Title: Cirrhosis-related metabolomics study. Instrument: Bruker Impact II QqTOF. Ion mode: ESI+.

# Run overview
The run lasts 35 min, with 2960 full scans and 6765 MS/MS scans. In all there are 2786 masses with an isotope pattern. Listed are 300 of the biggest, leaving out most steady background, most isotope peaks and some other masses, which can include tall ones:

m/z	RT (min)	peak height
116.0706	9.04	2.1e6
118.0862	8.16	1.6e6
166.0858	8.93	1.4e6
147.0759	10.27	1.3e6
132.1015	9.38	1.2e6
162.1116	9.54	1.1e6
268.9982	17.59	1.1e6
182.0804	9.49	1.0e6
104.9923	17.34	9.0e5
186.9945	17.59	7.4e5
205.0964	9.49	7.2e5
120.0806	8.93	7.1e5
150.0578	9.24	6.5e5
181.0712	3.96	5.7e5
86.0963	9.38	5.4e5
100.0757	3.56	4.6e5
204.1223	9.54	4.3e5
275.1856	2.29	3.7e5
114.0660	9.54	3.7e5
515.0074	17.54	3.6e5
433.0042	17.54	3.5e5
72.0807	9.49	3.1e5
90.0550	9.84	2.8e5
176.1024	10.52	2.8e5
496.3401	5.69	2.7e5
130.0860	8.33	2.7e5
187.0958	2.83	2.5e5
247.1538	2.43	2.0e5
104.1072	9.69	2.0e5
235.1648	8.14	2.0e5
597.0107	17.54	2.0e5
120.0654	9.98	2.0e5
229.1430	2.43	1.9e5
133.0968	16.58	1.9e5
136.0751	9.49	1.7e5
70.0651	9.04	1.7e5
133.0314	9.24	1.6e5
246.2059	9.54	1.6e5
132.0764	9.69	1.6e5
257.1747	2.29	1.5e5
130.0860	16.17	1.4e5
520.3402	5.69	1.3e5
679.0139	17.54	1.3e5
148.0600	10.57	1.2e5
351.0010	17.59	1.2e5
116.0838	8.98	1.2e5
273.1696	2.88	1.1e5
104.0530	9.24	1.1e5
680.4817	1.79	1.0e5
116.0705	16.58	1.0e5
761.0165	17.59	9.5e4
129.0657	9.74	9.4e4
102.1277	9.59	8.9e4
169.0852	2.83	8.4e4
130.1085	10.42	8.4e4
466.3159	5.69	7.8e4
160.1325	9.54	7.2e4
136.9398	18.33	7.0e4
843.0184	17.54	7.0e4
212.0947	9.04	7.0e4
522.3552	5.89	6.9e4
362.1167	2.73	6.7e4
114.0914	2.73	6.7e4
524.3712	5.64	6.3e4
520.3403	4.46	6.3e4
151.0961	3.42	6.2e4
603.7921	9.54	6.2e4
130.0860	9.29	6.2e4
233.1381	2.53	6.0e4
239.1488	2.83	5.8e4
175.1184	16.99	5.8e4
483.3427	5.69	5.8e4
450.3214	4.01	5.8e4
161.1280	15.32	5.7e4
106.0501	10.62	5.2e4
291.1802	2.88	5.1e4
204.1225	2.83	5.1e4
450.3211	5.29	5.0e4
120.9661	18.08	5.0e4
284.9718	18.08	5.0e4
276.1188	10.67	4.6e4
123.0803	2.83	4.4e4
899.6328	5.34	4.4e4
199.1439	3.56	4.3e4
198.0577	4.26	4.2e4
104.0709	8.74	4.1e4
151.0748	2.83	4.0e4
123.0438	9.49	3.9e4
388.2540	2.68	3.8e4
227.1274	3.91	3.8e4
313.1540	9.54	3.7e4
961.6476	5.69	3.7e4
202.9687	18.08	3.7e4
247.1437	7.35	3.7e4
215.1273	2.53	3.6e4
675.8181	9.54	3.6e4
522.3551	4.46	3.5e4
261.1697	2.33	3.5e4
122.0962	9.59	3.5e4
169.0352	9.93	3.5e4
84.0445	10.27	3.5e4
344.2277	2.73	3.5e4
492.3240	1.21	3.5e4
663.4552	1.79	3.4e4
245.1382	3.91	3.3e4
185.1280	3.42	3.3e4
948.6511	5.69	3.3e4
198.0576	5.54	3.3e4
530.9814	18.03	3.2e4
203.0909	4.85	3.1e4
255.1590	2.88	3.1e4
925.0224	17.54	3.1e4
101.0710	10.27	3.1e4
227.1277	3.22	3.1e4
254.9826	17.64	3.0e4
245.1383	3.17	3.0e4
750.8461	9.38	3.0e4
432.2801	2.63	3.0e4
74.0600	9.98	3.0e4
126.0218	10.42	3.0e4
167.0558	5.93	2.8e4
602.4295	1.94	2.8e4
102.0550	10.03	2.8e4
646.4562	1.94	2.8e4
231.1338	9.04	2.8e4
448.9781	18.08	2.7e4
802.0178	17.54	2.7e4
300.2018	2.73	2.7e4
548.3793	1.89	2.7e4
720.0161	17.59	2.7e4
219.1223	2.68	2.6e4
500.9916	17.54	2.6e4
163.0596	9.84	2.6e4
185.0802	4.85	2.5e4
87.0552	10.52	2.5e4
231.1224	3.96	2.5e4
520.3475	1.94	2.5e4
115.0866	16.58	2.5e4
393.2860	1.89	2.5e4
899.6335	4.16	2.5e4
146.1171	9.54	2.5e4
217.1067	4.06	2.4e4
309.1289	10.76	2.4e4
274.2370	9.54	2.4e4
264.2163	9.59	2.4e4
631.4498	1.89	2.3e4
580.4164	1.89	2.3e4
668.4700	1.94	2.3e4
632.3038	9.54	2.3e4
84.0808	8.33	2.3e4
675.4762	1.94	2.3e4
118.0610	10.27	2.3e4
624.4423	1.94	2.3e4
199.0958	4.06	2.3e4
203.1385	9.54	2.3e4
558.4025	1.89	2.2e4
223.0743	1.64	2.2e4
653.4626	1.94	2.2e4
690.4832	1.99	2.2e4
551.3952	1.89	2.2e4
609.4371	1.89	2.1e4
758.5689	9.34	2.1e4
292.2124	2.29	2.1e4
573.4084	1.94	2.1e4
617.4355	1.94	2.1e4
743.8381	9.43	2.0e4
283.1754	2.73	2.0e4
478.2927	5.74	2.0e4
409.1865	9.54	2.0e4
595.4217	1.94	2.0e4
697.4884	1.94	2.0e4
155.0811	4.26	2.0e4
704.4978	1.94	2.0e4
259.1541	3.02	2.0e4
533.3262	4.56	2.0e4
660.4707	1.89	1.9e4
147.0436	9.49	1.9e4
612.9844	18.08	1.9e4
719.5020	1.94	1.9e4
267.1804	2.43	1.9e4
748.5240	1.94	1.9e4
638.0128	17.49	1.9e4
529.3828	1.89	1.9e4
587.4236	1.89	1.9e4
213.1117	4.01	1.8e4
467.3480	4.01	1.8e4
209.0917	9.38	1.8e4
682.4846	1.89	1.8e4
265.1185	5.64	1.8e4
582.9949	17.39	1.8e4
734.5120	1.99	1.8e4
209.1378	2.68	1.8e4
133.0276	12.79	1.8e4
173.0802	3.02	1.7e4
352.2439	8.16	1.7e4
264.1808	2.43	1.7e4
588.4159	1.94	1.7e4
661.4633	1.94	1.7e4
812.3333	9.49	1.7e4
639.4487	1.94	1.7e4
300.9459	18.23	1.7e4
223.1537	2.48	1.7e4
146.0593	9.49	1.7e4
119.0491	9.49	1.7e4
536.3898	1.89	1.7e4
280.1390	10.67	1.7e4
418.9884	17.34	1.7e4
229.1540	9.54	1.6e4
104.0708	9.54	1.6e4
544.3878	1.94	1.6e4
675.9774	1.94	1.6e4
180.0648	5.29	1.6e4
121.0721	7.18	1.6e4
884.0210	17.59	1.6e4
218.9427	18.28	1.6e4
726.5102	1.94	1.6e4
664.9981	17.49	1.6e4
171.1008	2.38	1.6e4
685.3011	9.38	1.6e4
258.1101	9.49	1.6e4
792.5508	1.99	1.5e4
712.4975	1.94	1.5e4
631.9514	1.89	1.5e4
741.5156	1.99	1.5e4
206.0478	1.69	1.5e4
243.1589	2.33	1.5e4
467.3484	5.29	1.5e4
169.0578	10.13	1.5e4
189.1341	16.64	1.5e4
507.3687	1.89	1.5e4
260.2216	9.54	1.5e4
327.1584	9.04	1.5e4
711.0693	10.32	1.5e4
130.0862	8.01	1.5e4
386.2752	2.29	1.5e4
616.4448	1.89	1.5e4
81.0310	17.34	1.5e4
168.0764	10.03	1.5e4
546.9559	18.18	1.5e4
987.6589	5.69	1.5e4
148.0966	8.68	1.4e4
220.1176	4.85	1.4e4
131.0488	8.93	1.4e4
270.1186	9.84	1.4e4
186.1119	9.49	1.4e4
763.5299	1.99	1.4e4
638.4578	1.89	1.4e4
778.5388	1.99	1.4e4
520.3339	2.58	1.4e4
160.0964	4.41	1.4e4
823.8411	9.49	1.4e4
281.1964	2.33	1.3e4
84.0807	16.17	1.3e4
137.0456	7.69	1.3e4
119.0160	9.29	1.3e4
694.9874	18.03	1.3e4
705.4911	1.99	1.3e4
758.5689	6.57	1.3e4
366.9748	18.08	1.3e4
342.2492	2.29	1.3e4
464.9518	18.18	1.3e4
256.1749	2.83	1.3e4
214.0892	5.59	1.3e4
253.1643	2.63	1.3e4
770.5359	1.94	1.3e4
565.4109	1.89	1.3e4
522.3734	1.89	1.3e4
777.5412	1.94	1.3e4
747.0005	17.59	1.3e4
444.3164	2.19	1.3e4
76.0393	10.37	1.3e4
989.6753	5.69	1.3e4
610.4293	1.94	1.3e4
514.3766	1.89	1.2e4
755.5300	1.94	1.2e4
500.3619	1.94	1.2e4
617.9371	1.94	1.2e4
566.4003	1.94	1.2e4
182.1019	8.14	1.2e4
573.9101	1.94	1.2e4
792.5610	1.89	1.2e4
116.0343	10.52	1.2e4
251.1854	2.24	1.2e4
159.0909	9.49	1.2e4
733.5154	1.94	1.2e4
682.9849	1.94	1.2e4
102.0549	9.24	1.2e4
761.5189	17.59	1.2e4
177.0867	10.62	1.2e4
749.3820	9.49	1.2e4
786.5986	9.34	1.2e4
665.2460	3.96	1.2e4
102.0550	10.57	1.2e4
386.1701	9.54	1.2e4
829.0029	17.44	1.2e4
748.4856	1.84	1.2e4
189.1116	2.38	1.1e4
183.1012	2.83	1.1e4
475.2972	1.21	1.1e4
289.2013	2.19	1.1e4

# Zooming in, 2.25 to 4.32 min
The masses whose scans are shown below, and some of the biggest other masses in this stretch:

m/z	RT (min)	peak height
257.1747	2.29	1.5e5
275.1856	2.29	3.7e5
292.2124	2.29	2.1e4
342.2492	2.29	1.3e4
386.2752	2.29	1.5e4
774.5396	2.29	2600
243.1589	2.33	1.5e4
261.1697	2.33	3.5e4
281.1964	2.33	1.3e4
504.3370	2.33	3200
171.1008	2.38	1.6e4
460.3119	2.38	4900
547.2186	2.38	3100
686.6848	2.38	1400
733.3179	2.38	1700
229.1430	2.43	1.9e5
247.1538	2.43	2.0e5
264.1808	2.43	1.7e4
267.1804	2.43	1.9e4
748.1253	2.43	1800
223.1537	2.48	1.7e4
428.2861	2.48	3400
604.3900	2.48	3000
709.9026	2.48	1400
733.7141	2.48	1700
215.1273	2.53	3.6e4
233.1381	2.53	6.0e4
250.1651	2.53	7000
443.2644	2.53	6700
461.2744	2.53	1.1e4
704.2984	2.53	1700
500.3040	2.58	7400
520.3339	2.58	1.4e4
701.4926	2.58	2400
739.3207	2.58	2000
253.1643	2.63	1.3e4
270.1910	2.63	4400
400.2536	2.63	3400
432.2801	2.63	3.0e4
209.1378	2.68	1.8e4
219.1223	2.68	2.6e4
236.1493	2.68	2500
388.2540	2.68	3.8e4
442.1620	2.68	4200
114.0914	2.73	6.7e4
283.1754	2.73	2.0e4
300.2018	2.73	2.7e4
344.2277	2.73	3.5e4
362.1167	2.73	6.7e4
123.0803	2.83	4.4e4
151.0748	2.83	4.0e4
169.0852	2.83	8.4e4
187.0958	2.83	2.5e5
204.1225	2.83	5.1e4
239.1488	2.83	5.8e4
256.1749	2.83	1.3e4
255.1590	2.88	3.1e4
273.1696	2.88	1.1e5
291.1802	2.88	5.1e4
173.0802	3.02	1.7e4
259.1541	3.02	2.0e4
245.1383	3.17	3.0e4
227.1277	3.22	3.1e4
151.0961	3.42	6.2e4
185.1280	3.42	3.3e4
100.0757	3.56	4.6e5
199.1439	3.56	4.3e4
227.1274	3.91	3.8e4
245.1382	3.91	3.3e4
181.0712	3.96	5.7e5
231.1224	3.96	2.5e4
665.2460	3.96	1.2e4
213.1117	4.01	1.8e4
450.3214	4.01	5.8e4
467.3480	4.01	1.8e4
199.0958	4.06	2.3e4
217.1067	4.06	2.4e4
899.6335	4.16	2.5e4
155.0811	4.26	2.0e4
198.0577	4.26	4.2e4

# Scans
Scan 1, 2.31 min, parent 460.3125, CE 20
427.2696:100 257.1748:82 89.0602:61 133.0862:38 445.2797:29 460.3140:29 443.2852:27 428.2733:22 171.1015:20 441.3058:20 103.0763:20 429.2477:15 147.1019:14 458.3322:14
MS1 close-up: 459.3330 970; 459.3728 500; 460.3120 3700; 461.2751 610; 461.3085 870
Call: Best ion formula, uncertain: C20H46NO10+. Some main peaks are unassigned, so the spectrum may be mixed.

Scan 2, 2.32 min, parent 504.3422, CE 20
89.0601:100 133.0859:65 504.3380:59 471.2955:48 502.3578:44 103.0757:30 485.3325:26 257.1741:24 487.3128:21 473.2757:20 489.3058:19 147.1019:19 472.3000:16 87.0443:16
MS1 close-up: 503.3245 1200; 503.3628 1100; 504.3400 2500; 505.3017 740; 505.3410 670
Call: Neutral losses: NH3 to 487.3128. Fragments with one fitting formula: 89.0601 C4H9O2+, 87.0443 C4H7O2+. Commonly read as 89.0601 (polyethylene glycol unit), though other structures fit. No confident formula. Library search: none.

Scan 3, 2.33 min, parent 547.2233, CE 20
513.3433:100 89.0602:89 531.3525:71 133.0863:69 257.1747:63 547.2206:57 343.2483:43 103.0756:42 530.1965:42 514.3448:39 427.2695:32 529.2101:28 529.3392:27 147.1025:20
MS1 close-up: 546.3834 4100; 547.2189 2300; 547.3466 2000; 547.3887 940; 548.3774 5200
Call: Neutral losses: NH3 to 530.1965. Fragments with one fitting formula: 89.0602 C4H9O2+. Commonly read as 89.0602 (polyethylene glycol unit), though other structures fit. No confident formula. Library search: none. The spectrum may be mixed.

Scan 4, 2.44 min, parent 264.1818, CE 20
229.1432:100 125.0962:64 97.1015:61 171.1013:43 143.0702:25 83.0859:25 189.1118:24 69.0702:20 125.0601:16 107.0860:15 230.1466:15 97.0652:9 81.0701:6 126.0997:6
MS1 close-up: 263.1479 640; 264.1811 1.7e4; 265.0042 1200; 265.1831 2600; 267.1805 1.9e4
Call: [M+NH4]+ of C12H22O5; a weak lead is 9-(3-hydroxypropoxy)-9-oxononanoic acid, O=C(O)CCCCCCCC(=O)OCCCO or something close to it.
Chance of each structure for C12H22O5 [M+NH4]+:
  9-(3-hydroxypropoxy)-9-oxononanoic acid, O=C(O)CCCCCCCC(=O)OCCCO (0.31)
  9-(2-hydroxypropoxy)-9-oxononanoic acid, CC(O)COC(=O)CCCCCCCC(=O)O (0.19)
  something else (0.50)
Fragment ions:
  69.0702 C5H9+
  81.0701 C6H9+
  83.0859 C6H11+
  97.0652 C6H9O+
  97.1015 C7H13+
  107.0860 C8H11+
  125.0601 C7H9O2+
  125.0962 C8H13O+
  143.0702 C7H11O3+
  171.1013 C9H15O3+
  189.1118 C9H17O4+
  229.1432 C12H21O4+

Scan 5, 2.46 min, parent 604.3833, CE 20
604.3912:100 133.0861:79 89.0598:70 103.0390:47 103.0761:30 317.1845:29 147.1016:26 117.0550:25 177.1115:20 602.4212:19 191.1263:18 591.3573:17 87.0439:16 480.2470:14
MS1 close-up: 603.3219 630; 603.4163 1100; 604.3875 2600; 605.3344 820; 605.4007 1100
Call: The ion is C27H58NO13+. This scan alone may not settle the call.
Fragment ions:
  87.0439 C4H7O2+
  89.0598 C4H9O2+
  103.0390 C4H7O3+
  103.0761 C5H11O2+
  117.0550 C5H9O3+
  133.0861 C6H13O3+
  147.1016 C7H15O3+
  177.1115 C8H17O4+
  191.1263 C9H19O4+
  604.3912 C27H58NO13+ (precursor)

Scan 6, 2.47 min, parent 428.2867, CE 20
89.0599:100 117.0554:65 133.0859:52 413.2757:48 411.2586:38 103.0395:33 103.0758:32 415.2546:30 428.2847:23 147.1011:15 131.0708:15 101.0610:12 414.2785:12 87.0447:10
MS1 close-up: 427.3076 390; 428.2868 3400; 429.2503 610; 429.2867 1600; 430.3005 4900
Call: Neutral losses: NH3 to 411.2586. Fragments with one fitting formula: 89.0599 C4H9O2+, 87.0447 C4H7O2+. Commonly read as 89.0599 (polyethylene glycol unit), though other structures fit. No confident formula. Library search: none.

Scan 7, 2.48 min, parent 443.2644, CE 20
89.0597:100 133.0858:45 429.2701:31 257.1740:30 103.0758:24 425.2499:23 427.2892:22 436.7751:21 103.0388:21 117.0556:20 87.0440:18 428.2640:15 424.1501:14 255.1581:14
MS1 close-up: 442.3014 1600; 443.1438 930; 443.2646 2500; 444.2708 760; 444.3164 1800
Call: Best ion formula, uncertain: C23H39O8+. This spectrum alone may not be enough to confirm it.
Fragment ions:
  87.0440 C4H7O2+
  89.0597 C4H9O2+
  103.0388 C4H7O3+
  103.0758 C5H11O2+
  117.0556 C5H9O3+
  133.0858 C6H13O3+
  255.1581 C14H23O4+
  257.1740 C14H25O4+
  425.2499 C23H37O7+

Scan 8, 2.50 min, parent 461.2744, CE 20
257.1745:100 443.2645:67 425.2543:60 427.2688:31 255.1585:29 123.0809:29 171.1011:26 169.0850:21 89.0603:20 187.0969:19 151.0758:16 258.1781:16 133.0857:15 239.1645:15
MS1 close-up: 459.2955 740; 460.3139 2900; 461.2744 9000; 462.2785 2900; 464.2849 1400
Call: Best ion formula, uncertain: C23H41O9+.
Fragment ions:
  89.0603 C4H9O2+
  123.0809 C8H11O+
  133.0857 C6H13O3+
  151.0758 C9H11O2+
  169.0850 C9H13O3+
  171.1011 C9H15O3+
  187.0969 C9H15O4+
  239.1645 C14H23O3+
  255.1585 C14H23O4+
  257.1745 C14H25O4+
  425.2543 C23H37O7+
  443.2645 C23H39O8+

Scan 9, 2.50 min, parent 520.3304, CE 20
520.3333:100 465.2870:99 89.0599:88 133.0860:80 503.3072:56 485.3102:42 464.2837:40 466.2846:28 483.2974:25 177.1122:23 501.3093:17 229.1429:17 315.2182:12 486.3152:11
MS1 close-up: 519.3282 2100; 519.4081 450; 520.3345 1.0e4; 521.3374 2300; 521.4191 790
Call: Best ion formula, uncertain: C22H50NO12+.
Fragment ions:
  89.0599 C4H9O2+
  133.0860 C6H13O3+
  177.1122 C8H17O4+
  229.1429 C12H21O4+
  503.3072 C22H47O12+
  520.3333 C22H50NO12+ (precursor)

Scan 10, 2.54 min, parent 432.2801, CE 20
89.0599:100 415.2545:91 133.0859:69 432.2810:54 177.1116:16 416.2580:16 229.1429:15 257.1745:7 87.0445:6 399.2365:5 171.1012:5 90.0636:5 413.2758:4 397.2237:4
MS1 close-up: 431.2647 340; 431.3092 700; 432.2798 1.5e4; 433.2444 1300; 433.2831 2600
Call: [M+NH4]+ of C18H38O10, probably Nonaethylene glycol, OCCOCCOCCOCCOCCOCCOCCOCCOCCO.
Chance of each structure for C18H38O10 [M+NH4]+:
  Nonaethylene glycol, OCCOCCOCCOCCOCCOCCOCCOCCOCCO (0.85)
  something else (0.15)
Fragment ions:
  87.0445 C4H7O2+
  89.0599 C4H9O2+
  133.0859 C6H13O3+
  171.1012 C9H15O3+
  177.1116 C8H17O4+
  229.1429 C12H21O4+
  415.2545 C18H39O10+
  432.2810 C18H42NO10+ (precursor)

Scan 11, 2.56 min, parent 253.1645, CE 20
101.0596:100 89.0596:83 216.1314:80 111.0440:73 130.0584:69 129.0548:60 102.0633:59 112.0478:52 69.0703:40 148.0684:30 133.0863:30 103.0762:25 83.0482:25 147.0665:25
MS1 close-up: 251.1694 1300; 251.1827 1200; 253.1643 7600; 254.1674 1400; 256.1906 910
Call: Likely formula C11H24O6 ([M+H]+, ion C11H25O6+). This scan alone may not settle the call.
Chance of each structure for C11H24O6 [M+H]+:
  COCCOCCOCOCCOCCOC (0.19)
  2,5,8,11,14-Pentaoxahexadecan-16-ol, COCCOCCOCCOCCOCCO (0.04)
  something else (0.77)
Fragment ions:
  69.0703 C5H9+
  83.0482 C5H7O+
  89.0596 C4H9O2+
  101.0596 C5H9O2+
  103.0762 C5H11O2+
  111.0440 C6H7O2+
  129.0548 C6H9O3+
  133.0863 C6H13O3+

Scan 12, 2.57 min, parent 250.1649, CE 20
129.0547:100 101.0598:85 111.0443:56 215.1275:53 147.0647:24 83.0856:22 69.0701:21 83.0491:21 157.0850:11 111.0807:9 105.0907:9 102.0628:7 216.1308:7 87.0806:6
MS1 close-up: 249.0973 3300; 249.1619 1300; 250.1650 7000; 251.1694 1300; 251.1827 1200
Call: Tentatively neopentyl glycol adipate, CC(C)(CO)COC(=O)CCCCC(=O)O (C11H20O5, [M+NH4]+).
Chance of each structure for C11H20O5 [M+NH4]+:
  neopentyl glycol adipate, CC(C)(CO)COC(=O)CCCCC(=O)O (0.63)
  6-(2-hydroxypentoxy)-6-oxohexanoic acid, CCCC(O)COC(=O)CCCCC(=O)O (0.04)
  6-(3-hydroxypentoxy)-6-oxohexanoic acid, CCC(O)CCOC(=O)CCCCC(=O)O (0.04)
  6-(5-hydroxypentoxy)-6-oxohexanoic acid, O=C(O)CCCCC(=O)OCCCCCO (0.03)
  something else (0.26)
Fragment ions:
  69.0701 C5H9+
  83.0491 C5H7O+
  83.0856 C6H11+
  87.0806 C5H11O+
  101.0598 C5H9O2+
  105.0907 C5H13O2+
  111.0443 C6H7O2+
  111.0807 C7H11O+
  129.0547 C6H9O3+
  147.0647 C6H11O4+
  157.0850 C8H13O3+
  215.1275 C11H19O4+

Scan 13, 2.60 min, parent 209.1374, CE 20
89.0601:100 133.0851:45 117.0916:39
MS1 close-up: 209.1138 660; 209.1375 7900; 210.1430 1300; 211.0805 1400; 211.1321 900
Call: The ion is C9H21O5+.
Chance of each structure for C9H20O5 [M+H]+:
  COCCOCCOCCOCCO (0.11)
  something else (0.89)
Fragment ions:
  89.0601 C4H9O2+
  117.0916 C6H13O2+
  133.0851 C6H13O3+

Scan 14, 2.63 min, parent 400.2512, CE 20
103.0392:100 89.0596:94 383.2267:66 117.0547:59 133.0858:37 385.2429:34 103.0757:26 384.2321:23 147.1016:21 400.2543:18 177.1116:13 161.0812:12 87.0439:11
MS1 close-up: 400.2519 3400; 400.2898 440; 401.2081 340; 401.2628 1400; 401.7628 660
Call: Best ion formula, uncertain: C17H38NO9+.
Chance of each structure for C17H34O9 [M+NH4]+:
  CCOCCOCCOCCOCCOCCOCCOCC(=O)OC (0.18)
  CCOC(=O)COCCOCCOCCOCCOCCOCCOC (0.06)
  something else (0.76)
Fragment ions:
  87.0439 C4H7O2+
  89.0596 C4H9O2+
  103.0392 C4H7O3+
  103.0757 C5H11O2+
  117.0547 C5H9O3+
  133.0858 C6H13O3+
  147.1016 C7H15O3+
  161.0812 C7H13O4+
  177.1116 C8H17O4+
  383.2267 C17H35O9+
  400.2543 C17H38NO9+ (precursor)

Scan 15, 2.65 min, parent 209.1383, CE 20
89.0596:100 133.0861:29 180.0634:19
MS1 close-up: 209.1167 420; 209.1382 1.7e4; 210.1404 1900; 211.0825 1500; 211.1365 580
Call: Best ion formula, uncertain: C9H21O5+.
Chance of each structure for C9H20O5 [M+H]+:
  COCCOCCOCCOCCO (0.11)
  something else (0.89)
Fragment ions:
  89.0596 C4H9O2+
  133.0861 C6H13O3+

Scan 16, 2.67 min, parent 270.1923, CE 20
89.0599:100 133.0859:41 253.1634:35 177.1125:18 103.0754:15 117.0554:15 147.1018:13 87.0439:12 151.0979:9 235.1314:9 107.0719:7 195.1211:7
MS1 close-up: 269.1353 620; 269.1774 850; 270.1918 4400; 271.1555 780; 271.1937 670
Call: Elutes with scan 11, and the two masses fit one molecule, C11H24O6, as [M+H]+ there and [M+NH4]+ here. Best structure, with high confidence: 2,5,8,11,14-Pentaoxahexadecan-16-ol, COCCOCCOCCOCCOCCO (C11H24O6, [M+NH4]+).
Chance of each structure for C11H24O6 [M+NH4]+:
  2,5,8,11,14-Pentaoxahexadecan-16-ol, COCCOCCOCCOCCOCCO (0.91)
  something else (0.09)
Fragment ions:
  87.0439 C4H7O2+
  89.0599 C4H9O2+
  103.0754 C5H11O2+
  107.0719 C4H11O3+
  117.0554 C5H9O3+
  133.0859 C6H13O3+
  147.1018 C7H15O3+
  151.0979 C6H15O4+
  177.1125 C8H17O4+
  195.1211 C8H19O5+
  253.1634 C11H25O6+

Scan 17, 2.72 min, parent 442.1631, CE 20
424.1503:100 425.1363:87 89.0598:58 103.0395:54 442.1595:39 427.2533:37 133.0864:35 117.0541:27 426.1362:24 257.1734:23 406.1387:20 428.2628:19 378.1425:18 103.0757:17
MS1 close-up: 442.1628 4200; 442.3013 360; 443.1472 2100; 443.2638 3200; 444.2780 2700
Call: Neutral losses: NH3 to 425.1363, H2O to 424.1503. Candidate ion formulas, none certain: C19H28N3O7S+ 0.55; C20H29NO8P+ 0.18. Top candidate: [M+H]+ of C19H27N3O7S. If C19H28N3O7S+: assigned product ions: 426.1362 C18H24N3O7S+, 425.1363 C19H25N2O7S+, 424.1503 C19H26N3O6S+, 406.1387 C19H24N3O5S+, 257.1734 C14H25O4+, 133.0864 C6H13O3+, 117.0541 C5H9O3+, 103.0757 C5H11O2+, 103.0395 C4H7O3+, 89.0598 C4H9O2+. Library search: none.

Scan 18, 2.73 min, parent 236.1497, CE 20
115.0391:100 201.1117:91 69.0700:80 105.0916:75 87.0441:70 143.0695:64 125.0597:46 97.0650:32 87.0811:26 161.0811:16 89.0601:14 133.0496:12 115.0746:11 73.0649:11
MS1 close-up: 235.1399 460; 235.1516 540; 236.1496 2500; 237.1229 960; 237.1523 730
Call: Neutral losses: H2O + NH3 to 201.1117. Fragments with one fitting formula: 105.0916 C5H13O2+, 89.0601 C4H9O2+, 87.0441 C4H7O2+, 69.0700 C5H9+. No confident formula. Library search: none.

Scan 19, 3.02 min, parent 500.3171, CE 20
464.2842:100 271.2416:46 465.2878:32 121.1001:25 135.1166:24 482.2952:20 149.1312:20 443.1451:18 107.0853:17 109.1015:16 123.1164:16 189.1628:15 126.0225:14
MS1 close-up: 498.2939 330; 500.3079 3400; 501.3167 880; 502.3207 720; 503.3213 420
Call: Best ion formula, uncertain: C26H46NO8+. This scan alone may not settle the call.

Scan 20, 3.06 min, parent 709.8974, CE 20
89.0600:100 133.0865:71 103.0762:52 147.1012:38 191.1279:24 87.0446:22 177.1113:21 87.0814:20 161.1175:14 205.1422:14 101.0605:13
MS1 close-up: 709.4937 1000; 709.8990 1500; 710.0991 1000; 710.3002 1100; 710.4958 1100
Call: Fragments with one fitting formula: 89.0600 C4H9O2+, 87.0446 C4H7O2+. Commonly read as 89.0600 (polyethylene glycol unit), though other structures fit. No confident formula. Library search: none. The spectrum may be mixed.

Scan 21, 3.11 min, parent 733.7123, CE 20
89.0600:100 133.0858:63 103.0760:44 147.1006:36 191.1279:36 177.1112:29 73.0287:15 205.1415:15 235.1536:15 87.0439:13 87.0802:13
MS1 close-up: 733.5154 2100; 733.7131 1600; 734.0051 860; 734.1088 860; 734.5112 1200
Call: Fragments with one fitting formula: 89.0600 C4H9O2+, 87.0439 C4H7O2+, 73.0287 C3H5O2+. Commonly read as 89.0600 (polyethylene glycol unit), though other structures fit. No confident formula. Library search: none. The spectrum may be mixed.

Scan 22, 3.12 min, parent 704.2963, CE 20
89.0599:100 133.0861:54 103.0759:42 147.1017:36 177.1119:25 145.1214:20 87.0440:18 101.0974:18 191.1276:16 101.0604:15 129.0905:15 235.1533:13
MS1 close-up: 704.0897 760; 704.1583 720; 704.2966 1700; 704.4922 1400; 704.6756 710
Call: Fragments with one fitting formula: 89.0599 C4H9O2+, 87.0440 C4H7O2+. Commonly read as 89.0599 (polyethylene glycol unit), though other structures fit. Candidate ion formulas, none certain: C28H50NO19+ 0.18. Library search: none. The spectrum may be mixed.

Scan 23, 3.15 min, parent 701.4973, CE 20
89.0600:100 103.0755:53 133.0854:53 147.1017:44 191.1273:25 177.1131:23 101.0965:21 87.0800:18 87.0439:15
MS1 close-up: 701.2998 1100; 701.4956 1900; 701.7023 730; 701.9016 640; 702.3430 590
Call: Fragments with one fitting formula: 89.0600 C4H9O2+, 87.0439 C4H7O2+. Commonly read as 89.0600 (polyethylene glycol unit), though other structures fit. No confident formula. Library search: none. The spectrum may be mixed.

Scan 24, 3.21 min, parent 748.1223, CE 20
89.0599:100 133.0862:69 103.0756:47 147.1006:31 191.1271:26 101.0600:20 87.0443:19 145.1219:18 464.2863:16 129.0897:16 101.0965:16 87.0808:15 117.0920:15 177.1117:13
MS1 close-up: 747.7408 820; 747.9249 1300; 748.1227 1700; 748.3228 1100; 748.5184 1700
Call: Fragments with one fitting formula: 89.0599 C4H9O2+, 87.0443 C4H7O2+. Commonly read as 89.0599 (polyethylene glycol unit), though other structures fit. Candidate ion formulas, none certain: C28H30NO23+ 0.08. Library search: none. The spectrum may be mixed.

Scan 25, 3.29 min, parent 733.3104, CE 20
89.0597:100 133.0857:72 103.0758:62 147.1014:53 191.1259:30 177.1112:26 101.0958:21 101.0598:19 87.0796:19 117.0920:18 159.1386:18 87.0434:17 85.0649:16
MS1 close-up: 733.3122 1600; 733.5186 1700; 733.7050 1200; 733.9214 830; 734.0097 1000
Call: Fragments with one fitting formula: 89.0597 C4H9O2+, 87.0434 C4H7O2+. Commonly read as 89.0597 (polyethylene glycol unit), though other structures fit. No confident formula. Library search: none. The spectrum may be mixed.

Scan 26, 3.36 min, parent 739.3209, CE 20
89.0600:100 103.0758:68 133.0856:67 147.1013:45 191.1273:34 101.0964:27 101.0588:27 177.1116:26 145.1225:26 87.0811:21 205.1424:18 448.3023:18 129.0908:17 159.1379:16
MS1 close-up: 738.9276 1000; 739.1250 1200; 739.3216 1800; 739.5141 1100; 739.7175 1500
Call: Fragments with one fitting formula: 89.0600 C4H9O2+. Commonly read as 89.0600 (polyethylene glycol unit), though other structures fit. Candidate ion formulas, none certain: C36H51O16+ 0.11. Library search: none. The spectrum may be mixed.

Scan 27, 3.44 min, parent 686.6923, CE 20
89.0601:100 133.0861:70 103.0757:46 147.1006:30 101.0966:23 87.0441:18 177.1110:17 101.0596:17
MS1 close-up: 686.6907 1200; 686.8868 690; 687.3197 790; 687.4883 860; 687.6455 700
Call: Fragments with one fitting formula: 89.0601 C4H9O2+, 87.0441 C4H7O2+. Commonly read as 89.0601 (polyethylene glycol unit), though other structures fit. No confident formula. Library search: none. The spectrum may be mixed.

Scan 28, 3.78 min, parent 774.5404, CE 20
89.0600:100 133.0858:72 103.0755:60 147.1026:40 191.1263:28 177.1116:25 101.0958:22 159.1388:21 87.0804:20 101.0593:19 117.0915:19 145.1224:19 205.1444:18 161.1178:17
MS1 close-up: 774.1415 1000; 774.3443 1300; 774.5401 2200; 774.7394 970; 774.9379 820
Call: Fragments with one fitting formula: 89.0600 C4H9O2+. Commonly read as 89.0600 (polyethylene glycol unit), though other structures fit. No confident formula. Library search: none. The spectrum may be mixed.

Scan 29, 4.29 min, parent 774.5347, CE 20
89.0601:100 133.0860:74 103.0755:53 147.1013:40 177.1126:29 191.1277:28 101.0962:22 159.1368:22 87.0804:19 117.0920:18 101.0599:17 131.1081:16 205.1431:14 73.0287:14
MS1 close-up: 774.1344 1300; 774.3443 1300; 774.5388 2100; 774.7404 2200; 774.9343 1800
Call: Fragments with one fitting formula: 89.0601 C4H9O2+, 73.0287 C3H5O2+. Commonly read as 89.0601 (polyethylene glycol unit), though other structures fit. No confident formula. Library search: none. The spectrum may be mixed.

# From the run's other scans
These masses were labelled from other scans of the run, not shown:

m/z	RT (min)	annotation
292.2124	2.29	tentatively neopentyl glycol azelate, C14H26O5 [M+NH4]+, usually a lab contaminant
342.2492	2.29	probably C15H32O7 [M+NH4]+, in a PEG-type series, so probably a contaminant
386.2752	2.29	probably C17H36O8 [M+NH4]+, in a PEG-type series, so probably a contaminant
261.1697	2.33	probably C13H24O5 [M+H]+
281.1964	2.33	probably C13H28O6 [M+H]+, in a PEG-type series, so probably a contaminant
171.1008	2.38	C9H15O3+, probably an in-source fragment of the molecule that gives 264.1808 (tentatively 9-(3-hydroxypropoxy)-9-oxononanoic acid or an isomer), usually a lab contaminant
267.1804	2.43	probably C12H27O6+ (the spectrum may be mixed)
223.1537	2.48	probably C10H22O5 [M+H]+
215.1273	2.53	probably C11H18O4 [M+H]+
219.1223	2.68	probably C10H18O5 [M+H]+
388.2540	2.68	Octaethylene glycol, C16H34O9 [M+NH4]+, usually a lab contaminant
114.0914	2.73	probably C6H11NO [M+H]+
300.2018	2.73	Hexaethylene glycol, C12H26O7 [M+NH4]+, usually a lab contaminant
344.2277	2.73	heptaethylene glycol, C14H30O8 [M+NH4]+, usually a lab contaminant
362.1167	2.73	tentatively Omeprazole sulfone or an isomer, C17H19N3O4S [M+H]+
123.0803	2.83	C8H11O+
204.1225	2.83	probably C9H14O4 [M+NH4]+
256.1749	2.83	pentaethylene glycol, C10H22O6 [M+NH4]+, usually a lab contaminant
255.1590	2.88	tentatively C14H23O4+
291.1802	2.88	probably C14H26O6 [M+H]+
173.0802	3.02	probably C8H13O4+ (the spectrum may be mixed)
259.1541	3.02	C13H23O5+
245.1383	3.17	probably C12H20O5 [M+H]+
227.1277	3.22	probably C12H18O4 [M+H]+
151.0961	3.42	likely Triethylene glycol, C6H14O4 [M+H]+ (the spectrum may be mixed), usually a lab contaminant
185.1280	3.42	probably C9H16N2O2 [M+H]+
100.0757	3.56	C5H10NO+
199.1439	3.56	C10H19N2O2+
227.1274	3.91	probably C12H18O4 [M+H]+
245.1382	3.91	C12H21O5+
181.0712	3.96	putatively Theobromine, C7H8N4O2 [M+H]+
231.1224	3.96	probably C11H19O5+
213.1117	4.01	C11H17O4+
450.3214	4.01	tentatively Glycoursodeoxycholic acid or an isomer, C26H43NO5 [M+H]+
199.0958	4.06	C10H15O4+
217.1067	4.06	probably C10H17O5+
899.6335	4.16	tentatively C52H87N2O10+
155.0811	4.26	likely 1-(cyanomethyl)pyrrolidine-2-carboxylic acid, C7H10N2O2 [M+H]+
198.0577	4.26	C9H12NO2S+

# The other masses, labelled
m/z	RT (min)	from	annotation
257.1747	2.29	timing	probably [M+H-H2O]+ of the molecule that gives 292.2124 (tentatively neopentyl glycol azelate), usually a lab contaminant
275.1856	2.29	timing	probably [M+H]+ of the molecule that gives 292.2124 (tentatively neopentyl glycol azelate), usually a lab contaminant
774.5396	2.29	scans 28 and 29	unlabelled
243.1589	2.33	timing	probably [M+H-H2O]+ of the molecule that gives 261.1697 (C13H24O5)
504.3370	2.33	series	probably an ethoxylated polymer, in a series with steps of C2H4O
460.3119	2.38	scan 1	tentatively C20H46NO10+ (the spectrum may be mixed), in a PEG-type series, so probably a contaminant
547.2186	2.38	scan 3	unlabelled
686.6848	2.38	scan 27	unlabelled
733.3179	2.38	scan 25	unlabelled
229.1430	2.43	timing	probably [M+H-H2O]+ of the molecule that gives 264.1808 (tentatively 9-(3-hydroxypropoxy)-9-oxononanoic acid or an isomer), usually a lab contaminant
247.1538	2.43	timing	probably [M+H]+ of the molecule that gives 264.1808 (tentatively 9-(3-hydroxypropoxy)-9-oxononanoic acid or an isomer), usually a lab contaminant
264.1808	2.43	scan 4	tentatively 9-(3-hydroxypropoxy)-9-oxononanoic acid or an isomer, C12H22O5 [M+NH4]+, usually a lab contaminant
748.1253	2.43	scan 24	unlabelled
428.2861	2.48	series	probably an ethoxylated polymer, in a series with steps of C2H4O
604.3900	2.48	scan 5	probably C27H58NO13+, in a PEG-type series, so probably a contaminant
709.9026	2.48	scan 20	unlabelled
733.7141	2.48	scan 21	unlabelled
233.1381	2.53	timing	probably [M+H]+ of the molecule that gives 250.1651 (tentatively neopentyl glycol adipate), usually a lab contaminant
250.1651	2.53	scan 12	tentatively neopentyl glycol adipate, C11H20O5 [M+NH4]+, usually a lab contaminant
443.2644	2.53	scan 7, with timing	C23H39O8+, probably an in-source fragment of the molecule that gives 461.2744 (tentatively C23H41O9+)
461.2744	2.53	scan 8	tentatively C23H41O9+
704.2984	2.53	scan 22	unlabelled
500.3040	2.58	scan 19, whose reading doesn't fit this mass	unlabelled
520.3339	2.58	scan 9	tentatively C22H50NO12+, in a PEG-type series, so probably a contaminant
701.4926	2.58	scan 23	unlabelled
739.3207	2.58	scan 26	unlabelled
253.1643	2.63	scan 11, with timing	probably [M+H]+ of the molecule that gives 270.1910 (2,5,8,11,14-Pentaoxahexadecan-16-ol), usually a lab contaminant
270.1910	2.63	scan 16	2,5,8,11,14-Pentaoxahexadecan-16-ol, C11H24O6 [M+NH4]+, usually a lab contaminant
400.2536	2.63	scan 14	tentatively C17H38NO9+
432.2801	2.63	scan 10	likely Nonaethylene glycol, C18H38O10 [M+NH4]+, usually a lab contaminant
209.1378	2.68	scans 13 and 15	C9H21O5+
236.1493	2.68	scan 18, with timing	probably [M+NH4]+ of the molecule that gives 219.1223 (C10H18O5)
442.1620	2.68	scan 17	unlabelled
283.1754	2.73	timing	probably [M+H]+ of the molecule that gives 300.2018 (Hexaethylene glycol), usually a lab contaminant
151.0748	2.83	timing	probably [M+H-2H2O]+ of the molecule that gives 204.1225 (C9H14O4)
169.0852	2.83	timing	probably [M+H-H2O]+ of the molecule that gives 204.1225 (C9H14O4)
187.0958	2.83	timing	probably [M+H]+ of the molecule that gives 204.1225 (C9H14O4)
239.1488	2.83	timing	probably [M+H]+ of the molecule that gives 256.1749 (pentaethylene glycol), usually a lab contaminant
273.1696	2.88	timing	probably [M+H-H2O]+ of the molecule that gives 291.1802 (C14H26O6)
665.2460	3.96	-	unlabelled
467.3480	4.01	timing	probably [M+NH4]+ of the molecule that gives 450.3214 (tentatively Glycoursodeoxycholic acid or an isomer)

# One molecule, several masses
- At 2.29 min, 3 masses probably come from one molecule, tentatively neopentyl glycol azelate (C14H26O5), usually a lab contaminant: 292.2124 [M+NH4]+, 275.1856 [M+H]+ and 257.1747 [M+H-H2O]+.
- At 2.33 min, 2 masses probably come from one molecule, C13H24O5: 261.1697 [M+H]+ and 243.1589 [M+H-H2O]+.
- At 2.43 min, 4 masses probably come from one molecule, tentatively 9-(3-hydroxypropoxy)-9-oxononanoic acid or an isomer (C12H22O5), usually a lab contaminant: 264.1808 [M+NH4]+, 247.1538 [M+H]+, 229.1430 [M+H-H2O]+ and 171.1008 fragment.
- At 2.53 min, 2 masses probably come from one molecule, tentatively neopentyl glycol adipate (C11H20O5), usually a lab contaminant: 250.1651 [M+NH4]+ and 233.1381 [M+H]+.
- At 2.63 min, 2 masses probably come from one molecule, 2,5,8,11,14-Pentaoxahexadecan-16-ol (C11H24O6), usually a lab contaminant: 270.1910 [M+NH4]+ and 253.1643 [M+H]+.
- At 2.68 min, 2 masses probably come from one molecule, C10H18O5: 219.1223 [M+H]+ and 236.1493 [M+NH4]+.
- At 2.73 min, 2 masses probably come from one molecule, Hexaethylene glycol (C12H26O7), usually a lab contaminant: 300.2018 [M+NH4]+ and 283.1754 [M+H]+.
- At 2.83 min, 2 masses probably come from one molecule, pentaethylene glycol (C10H22O6), usually a lab contaminant: 256.1749 [M+NH4]+ and 239.1488 [M+H]+.
- At 2.83 min, 4 masses probably come from one molecule, C9H14O4: 204.1225 [M+NH4]+, 187.0958 [M+H]+, 169.0852 [M+H-H2O]+ and 151.0748 [M+H-2H2O]+.
- At 2.88 min, 2 masses probably come from one molecule, C14H26O6: 291.1802 [M+H]+ and 273.1696 [M+H-H2O]+.
- At 4.01 min, 2 masses probably come from one molecule, tentatively Glycoursodeoxycholic acid or an isomer (C26H43NO5): 450.3214 [M+H]+ and 467.3480 [M+NH4]+.